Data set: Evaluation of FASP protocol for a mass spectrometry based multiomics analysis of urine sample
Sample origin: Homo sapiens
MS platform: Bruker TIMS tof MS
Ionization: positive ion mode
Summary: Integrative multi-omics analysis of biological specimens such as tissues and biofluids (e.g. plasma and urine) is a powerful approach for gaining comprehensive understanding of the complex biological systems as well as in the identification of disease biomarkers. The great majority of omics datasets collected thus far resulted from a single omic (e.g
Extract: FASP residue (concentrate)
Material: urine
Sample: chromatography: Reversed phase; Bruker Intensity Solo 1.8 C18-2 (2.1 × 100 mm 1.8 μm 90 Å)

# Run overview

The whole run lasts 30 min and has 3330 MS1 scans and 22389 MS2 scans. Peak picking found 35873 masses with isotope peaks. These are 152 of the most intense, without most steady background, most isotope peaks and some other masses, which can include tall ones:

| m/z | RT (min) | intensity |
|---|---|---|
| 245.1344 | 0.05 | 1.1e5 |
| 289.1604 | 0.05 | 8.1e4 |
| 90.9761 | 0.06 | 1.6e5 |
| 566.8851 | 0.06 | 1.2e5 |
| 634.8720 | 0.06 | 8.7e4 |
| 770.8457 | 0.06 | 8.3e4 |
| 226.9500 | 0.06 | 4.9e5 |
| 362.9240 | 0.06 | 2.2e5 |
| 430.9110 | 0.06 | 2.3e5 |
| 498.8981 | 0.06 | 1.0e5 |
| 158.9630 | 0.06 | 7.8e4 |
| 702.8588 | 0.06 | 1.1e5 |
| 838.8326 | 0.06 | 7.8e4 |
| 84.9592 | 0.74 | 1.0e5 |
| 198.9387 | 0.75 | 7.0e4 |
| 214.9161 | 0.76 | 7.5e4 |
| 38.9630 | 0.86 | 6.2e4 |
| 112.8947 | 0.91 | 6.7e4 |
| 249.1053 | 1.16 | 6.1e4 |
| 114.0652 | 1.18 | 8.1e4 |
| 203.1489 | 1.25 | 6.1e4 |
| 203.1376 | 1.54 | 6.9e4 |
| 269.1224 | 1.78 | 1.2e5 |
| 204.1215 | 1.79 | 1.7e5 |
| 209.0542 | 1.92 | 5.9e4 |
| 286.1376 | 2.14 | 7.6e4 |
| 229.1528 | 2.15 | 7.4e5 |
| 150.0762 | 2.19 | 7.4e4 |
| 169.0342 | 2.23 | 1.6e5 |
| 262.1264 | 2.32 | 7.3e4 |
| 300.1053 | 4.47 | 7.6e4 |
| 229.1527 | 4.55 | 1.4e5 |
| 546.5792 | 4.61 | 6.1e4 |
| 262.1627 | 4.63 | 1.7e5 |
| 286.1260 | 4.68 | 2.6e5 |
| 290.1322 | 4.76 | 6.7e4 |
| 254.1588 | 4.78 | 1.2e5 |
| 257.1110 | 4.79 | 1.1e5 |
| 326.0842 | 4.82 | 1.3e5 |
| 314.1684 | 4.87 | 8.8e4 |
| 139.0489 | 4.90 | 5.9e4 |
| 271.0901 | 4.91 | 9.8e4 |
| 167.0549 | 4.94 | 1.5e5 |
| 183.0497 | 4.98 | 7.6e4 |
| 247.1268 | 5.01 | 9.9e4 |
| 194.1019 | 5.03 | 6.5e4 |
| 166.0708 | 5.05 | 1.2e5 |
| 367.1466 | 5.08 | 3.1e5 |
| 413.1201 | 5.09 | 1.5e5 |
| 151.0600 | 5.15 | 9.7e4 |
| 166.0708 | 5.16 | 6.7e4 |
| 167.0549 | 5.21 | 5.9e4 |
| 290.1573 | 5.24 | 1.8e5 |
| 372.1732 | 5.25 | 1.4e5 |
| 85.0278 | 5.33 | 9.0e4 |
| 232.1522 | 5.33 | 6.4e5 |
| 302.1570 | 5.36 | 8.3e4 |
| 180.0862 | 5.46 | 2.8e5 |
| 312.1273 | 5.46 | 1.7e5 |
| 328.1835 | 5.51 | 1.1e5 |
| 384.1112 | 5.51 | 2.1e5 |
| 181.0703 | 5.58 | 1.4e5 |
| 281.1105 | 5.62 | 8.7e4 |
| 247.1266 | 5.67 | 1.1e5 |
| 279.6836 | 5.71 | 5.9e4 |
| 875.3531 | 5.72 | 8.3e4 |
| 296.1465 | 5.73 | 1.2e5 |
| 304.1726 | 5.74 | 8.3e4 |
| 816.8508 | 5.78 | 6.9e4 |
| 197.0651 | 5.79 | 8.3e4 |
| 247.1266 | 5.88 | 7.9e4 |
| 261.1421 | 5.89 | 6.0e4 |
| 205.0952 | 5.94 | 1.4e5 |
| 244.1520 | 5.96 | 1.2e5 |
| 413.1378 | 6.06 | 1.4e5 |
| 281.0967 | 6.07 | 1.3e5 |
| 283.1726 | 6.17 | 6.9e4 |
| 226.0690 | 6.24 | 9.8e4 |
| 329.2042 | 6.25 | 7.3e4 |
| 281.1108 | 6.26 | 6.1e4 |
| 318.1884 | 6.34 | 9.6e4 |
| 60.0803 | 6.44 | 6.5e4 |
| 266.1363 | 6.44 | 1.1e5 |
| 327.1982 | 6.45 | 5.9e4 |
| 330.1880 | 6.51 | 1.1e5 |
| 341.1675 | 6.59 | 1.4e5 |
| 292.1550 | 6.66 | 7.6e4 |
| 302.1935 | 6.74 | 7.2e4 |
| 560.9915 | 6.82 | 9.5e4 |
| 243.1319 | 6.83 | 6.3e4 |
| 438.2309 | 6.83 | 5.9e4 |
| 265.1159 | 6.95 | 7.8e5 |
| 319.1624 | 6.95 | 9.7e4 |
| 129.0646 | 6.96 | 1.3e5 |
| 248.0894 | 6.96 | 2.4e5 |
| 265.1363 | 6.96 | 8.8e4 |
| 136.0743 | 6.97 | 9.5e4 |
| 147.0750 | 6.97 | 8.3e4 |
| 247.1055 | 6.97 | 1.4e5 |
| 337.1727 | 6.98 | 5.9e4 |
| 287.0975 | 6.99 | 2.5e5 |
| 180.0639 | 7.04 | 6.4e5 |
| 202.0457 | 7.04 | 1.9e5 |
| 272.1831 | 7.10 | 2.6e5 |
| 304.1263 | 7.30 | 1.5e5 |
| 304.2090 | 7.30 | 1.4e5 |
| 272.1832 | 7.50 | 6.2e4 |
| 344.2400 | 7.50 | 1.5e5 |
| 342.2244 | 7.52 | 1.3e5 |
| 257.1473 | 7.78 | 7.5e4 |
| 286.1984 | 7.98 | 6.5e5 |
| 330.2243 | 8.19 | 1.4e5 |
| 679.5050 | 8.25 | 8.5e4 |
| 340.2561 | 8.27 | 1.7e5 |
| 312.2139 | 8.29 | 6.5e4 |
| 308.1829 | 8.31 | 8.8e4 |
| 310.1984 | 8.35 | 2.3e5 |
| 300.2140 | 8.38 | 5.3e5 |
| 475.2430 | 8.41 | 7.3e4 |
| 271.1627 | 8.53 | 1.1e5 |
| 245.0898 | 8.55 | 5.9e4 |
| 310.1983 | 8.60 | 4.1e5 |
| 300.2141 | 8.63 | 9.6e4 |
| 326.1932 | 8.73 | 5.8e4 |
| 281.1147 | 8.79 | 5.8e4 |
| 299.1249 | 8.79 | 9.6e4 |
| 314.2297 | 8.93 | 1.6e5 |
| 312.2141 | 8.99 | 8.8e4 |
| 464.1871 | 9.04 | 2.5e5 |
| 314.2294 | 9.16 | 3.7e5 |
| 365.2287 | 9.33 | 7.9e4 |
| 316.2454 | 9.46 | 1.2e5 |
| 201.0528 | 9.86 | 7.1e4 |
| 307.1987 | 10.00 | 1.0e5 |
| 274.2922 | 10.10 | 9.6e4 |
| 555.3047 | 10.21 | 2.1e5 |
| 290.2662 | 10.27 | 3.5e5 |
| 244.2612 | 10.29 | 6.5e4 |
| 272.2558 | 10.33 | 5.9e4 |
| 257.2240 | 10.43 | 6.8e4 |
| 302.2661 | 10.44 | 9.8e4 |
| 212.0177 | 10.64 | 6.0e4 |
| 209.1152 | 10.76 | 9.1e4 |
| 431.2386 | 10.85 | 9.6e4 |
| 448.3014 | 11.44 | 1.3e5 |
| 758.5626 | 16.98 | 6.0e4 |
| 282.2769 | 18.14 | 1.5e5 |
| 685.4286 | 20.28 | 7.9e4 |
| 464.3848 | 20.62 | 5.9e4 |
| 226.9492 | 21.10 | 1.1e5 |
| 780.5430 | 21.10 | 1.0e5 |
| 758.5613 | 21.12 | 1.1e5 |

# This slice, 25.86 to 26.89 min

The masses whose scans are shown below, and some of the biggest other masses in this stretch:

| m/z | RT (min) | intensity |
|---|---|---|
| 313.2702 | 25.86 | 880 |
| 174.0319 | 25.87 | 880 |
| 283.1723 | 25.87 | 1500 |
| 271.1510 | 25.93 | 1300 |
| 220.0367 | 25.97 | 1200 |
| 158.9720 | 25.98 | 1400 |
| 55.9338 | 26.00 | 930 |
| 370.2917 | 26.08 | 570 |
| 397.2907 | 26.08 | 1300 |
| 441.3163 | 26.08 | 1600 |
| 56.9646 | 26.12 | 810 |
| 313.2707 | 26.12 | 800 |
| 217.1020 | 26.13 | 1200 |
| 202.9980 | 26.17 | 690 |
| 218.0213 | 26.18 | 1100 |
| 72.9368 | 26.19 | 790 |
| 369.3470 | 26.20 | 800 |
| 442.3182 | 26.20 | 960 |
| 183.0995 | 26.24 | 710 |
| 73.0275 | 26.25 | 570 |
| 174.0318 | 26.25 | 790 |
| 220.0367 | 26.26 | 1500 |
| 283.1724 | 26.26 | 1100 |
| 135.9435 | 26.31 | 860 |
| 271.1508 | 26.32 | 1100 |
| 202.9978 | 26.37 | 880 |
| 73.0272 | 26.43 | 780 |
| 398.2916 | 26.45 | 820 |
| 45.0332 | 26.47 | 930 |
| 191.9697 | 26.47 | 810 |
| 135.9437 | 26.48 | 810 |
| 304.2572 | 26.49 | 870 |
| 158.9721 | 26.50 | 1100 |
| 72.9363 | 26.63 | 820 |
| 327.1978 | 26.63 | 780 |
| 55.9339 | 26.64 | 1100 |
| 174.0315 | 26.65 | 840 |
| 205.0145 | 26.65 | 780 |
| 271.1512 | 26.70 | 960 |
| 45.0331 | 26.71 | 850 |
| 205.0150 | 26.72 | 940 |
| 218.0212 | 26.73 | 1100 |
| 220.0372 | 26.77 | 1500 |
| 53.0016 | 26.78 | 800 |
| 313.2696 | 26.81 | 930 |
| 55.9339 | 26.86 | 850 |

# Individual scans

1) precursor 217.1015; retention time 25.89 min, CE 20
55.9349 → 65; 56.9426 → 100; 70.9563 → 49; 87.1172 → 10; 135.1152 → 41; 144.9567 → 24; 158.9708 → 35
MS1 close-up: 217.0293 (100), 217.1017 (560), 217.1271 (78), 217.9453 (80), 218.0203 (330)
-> Reads as inorganic or metal-containing ion. Estimated probability 0.80.

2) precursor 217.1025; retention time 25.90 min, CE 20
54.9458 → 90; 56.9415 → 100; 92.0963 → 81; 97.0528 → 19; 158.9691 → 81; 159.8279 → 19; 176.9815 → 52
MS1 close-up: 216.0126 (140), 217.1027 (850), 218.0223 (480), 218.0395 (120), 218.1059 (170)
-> Reads as inorganic or metal-containing ion. A better scan would help confirm this. Estimated probability 0.78.

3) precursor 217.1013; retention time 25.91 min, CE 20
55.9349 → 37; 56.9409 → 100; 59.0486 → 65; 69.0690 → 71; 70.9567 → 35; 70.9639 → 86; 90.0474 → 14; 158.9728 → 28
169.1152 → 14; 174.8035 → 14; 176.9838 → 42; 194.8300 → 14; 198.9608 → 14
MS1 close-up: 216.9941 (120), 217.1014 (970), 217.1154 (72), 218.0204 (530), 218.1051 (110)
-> Reads as inorganic or metal-containing ion. A better scan would help confirm this. Estimated probability 0.77.

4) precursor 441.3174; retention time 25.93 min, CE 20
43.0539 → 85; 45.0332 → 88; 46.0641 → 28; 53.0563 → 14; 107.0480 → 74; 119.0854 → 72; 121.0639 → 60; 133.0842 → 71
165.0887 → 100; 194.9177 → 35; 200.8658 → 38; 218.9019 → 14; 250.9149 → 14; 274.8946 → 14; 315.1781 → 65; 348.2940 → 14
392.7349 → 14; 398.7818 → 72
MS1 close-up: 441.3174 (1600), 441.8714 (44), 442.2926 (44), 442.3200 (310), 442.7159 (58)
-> By mass alone: 121.0639 C8H9O+, 107.0480 C7H7O+, 45.0332 C2H5O+, 43.0539 C3H7+.

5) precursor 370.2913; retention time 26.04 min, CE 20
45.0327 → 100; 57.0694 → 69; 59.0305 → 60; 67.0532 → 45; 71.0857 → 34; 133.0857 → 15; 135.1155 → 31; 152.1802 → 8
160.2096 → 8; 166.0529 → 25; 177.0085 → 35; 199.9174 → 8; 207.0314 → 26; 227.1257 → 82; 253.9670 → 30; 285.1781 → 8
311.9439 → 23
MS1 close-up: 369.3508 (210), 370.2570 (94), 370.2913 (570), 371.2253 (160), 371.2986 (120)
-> Tentative composition C21H40NO4+. Estimated probability 0.84.
Annotated peaks: m/z 227.1257 C12H19O4+ | m/z 135.1155 C10H15+ | m/z 71.0857 C5H11+ | m/z 67.0532 C5H7+ | m/z 57.0694 C4H9+ | m/z 45.0327 C2H5O+

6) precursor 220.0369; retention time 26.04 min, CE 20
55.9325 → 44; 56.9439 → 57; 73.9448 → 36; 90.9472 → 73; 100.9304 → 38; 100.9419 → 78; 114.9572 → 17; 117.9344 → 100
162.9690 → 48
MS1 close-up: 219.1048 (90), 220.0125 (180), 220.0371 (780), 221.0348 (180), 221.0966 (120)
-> Reads as inorganic or metal-containing ion. Estimated probability 0.65.

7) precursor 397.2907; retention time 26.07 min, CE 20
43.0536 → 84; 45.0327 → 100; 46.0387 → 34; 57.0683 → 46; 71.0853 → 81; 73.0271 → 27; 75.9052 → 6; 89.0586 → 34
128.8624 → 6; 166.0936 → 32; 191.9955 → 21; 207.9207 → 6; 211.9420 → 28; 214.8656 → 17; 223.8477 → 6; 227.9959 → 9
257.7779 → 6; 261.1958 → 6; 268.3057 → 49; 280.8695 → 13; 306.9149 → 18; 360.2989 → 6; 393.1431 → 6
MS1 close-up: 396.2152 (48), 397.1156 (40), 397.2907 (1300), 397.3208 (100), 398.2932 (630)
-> By mass alone: 89.0586 C4H9O2+, 71.0853 C5H11+, 45.0327 C2H5O+, 43.0536 C3H7+. Often a marker: 89.0586 (polyethylene glycol unit); isomers are possible. Tentative formulas, best first: C23H41O5+, score 0.44.

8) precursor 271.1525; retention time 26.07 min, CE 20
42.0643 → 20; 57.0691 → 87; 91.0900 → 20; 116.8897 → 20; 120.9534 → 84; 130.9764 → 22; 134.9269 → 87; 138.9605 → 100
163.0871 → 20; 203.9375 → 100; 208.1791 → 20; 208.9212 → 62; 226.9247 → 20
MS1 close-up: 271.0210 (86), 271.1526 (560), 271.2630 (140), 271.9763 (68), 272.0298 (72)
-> Losses from the precursor: C6H12O6 to 91.0900. By mass alone: 57.0691 C4H9+.

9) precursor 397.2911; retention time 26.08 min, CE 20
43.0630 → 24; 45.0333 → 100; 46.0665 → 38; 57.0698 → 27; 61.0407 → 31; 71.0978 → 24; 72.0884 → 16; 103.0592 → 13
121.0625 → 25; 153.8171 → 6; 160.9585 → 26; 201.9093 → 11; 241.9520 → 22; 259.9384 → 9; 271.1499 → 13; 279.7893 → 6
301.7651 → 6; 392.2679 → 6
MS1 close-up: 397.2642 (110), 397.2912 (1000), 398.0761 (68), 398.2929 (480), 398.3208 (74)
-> By mass alone: 57.0698 C4H9+, 45.0333 C2H5O+.

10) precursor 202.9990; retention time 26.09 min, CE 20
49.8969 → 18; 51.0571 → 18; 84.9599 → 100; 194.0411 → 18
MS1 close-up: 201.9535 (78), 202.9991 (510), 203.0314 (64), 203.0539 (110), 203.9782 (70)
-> Reads as inorganic or metal-containing ion. Estimated probability 0.65.

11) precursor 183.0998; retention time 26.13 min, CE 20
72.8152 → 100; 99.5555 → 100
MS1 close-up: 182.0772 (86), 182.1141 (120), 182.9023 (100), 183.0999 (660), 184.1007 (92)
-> Tentative composition C10H15O3+. A better scan would help confirm this. Much of the strong signal is not assigned to this ion.

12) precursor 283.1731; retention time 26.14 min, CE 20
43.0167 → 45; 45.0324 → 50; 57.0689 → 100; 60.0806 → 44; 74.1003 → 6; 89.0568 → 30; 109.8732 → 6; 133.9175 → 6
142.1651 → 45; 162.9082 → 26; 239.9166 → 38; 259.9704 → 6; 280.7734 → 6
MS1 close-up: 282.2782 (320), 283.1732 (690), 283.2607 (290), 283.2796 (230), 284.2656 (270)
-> By mass alone: 60.0806 C3H10N+, 57.0689 C4H9+. The spectrum may be mixed.

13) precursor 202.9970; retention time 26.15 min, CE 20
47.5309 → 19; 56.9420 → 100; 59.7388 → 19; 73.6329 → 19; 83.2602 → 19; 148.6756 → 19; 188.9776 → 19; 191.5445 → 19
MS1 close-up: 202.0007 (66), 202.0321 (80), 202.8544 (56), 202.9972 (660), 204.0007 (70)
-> Reads as inorganic or metal-containing ion. A better scan would help confirm this. Estimated probability 0.78.

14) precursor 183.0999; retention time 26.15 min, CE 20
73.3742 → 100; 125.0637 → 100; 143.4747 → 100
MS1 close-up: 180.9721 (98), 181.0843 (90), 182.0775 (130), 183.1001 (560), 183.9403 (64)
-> Tentative composition C10H15O3+. A better scan would help confirm this. Much of the strong signal is not assigned to this ion.

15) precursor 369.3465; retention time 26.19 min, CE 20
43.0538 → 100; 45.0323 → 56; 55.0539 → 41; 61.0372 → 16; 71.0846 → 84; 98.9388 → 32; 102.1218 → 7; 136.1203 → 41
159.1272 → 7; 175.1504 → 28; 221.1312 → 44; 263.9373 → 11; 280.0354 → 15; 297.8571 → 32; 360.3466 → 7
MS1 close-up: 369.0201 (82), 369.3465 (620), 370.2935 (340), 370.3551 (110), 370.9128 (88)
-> By mass alone: 71.0846 C5H11+, 55.0539 C4H7+, 43.0538 C3H7+.

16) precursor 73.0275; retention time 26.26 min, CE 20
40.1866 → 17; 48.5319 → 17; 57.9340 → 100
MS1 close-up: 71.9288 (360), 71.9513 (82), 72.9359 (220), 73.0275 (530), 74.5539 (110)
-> Tentative composition C3H5O2+. May be an in-source fragment. Much of the strong signal is not assigned to this ion.

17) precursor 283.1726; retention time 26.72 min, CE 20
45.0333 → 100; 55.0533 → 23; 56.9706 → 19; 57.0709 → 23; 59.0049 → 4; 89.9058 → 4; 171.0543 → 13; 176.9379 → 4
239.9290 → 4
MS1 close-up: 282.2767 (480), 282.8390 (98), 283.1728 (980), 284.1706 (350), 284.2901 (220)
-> Ion C12H27O7+, likely [M+H]+ of C12H26O7; structure open. A better scan would help confirm this. Estimated probability 0.79.
Annotated peaks: m/z 55.0533 C4H7+ | m/z 45.0333 C2H5O+
Chance of each structure for C12H26O7 [M+H]+: Hexaethylene glycol, OCCOCCOCCOCCOCCOCCO 0.18 | OCCOCC(CCO)(COCCO)COCCO 0.08 | other 0.74

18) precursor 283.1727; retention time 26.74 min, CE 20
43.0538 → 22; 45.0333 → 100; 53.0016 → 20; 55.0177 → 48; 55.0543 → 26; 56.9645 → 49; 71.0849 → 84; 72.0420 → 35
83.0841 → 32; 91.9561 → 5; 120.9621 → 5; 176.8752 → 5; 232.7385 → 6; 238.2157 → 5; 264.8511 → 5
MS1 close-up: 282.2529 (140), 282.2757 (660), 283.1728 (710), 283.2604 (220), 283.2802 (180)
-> Tentative composition C12H27O7+. Estimated probability 0.68.
Annotated peaks: m/z 83.0841 C6H11+ | m/z 71.0849 C5H11+ | m/z 55.0543 C4H7+ | m/z 55.0177 C3H3O+ | m/z 53.0016 C3HO+ | m/z 45.0333 C2H5O+ | m/z 43.0538 C3H7+

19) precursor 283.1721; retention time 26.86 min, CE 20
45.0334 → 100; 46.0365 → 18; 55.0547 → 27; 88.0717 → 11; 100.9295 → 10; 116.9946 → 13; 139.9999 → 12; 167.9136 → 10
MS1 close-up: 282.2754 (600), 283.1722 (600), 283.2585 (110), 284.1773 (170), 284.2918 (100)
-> Ion C12H27O7+, likely [M+H]+ of C12H26O7; structure open. A better scan would help confirm this. Estimated probability 0.79.
Annotated peaks: m/z 55.0547 C4H7+ | m/z 45.0334 C2H5O+
Chance of each structure for C12H26O7 [M+H]+: Hexaethylene glycol, OCCOCCOCCOCCOCCOCCO 0.18 | OCCOCC(CCO)(COCCO)COCCO 0.08 | other 0.74

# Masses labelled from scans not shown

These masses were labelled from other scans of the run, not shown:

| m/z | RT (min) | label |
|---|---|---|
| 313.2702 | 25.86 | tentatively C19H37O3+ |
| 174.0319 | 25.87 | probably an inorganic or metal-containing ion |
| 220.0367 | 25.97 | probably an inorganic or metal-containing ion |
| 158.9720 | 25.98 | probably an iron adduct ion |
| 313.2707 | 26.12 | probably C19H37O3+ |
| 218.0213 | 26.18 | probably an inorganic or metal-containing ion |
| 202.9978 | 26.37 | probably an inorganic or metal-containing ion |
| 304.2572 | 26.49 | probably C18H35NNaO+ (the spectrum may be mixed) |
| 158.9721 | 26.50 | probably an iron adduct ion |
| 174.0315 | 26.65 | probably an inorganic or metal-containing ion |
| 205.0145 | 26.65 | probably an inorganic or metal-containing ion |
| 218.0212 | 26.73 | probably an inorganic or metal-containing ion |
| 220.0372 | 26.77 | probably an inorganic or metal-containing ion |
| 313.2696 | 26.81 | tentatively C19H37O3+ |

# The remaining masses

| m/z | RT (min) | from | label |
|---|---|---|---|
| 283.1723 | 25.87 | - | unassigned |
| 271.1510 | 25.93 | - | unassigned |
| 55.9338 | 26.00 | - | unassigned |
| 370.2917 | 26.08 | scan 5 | tentatively C21H40NO4+ |
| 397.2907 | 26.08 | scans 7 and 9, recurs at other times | unassigned (perhaps background, or a peak's tail) |
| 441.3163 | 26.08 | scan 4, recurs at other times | unassigned (perhaps background, or a peak's tail) |
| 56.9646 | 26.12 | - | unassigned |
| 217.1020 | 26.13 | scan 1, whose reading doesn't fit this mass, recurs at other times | unassigned (perhaps background, or a peak's tail) |
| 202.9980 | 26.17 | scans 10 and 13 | probably an inorganic or metal-containing ion |
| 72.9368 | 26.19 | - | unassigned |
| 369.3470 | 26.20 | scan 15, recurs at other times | unassigned (perhaps background, or a peak's tail) |
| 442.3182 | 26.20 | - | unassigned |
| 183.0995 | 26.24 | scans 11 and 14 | tentatively C10H15O3+ (the spectrum may be mixed) |
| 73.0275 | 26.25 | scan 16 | tentatively C3H5O2+ (the spectrum may be mixed) |
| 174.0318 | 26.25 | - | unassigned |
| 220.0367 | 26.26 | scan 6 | probably an inorganic or metal-containing ion |
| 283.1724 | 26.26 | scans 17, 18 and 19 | probably C12H26O7 [M+H]+ |
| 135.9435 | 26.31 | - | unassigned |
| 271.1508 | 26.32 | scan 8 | unassigned |
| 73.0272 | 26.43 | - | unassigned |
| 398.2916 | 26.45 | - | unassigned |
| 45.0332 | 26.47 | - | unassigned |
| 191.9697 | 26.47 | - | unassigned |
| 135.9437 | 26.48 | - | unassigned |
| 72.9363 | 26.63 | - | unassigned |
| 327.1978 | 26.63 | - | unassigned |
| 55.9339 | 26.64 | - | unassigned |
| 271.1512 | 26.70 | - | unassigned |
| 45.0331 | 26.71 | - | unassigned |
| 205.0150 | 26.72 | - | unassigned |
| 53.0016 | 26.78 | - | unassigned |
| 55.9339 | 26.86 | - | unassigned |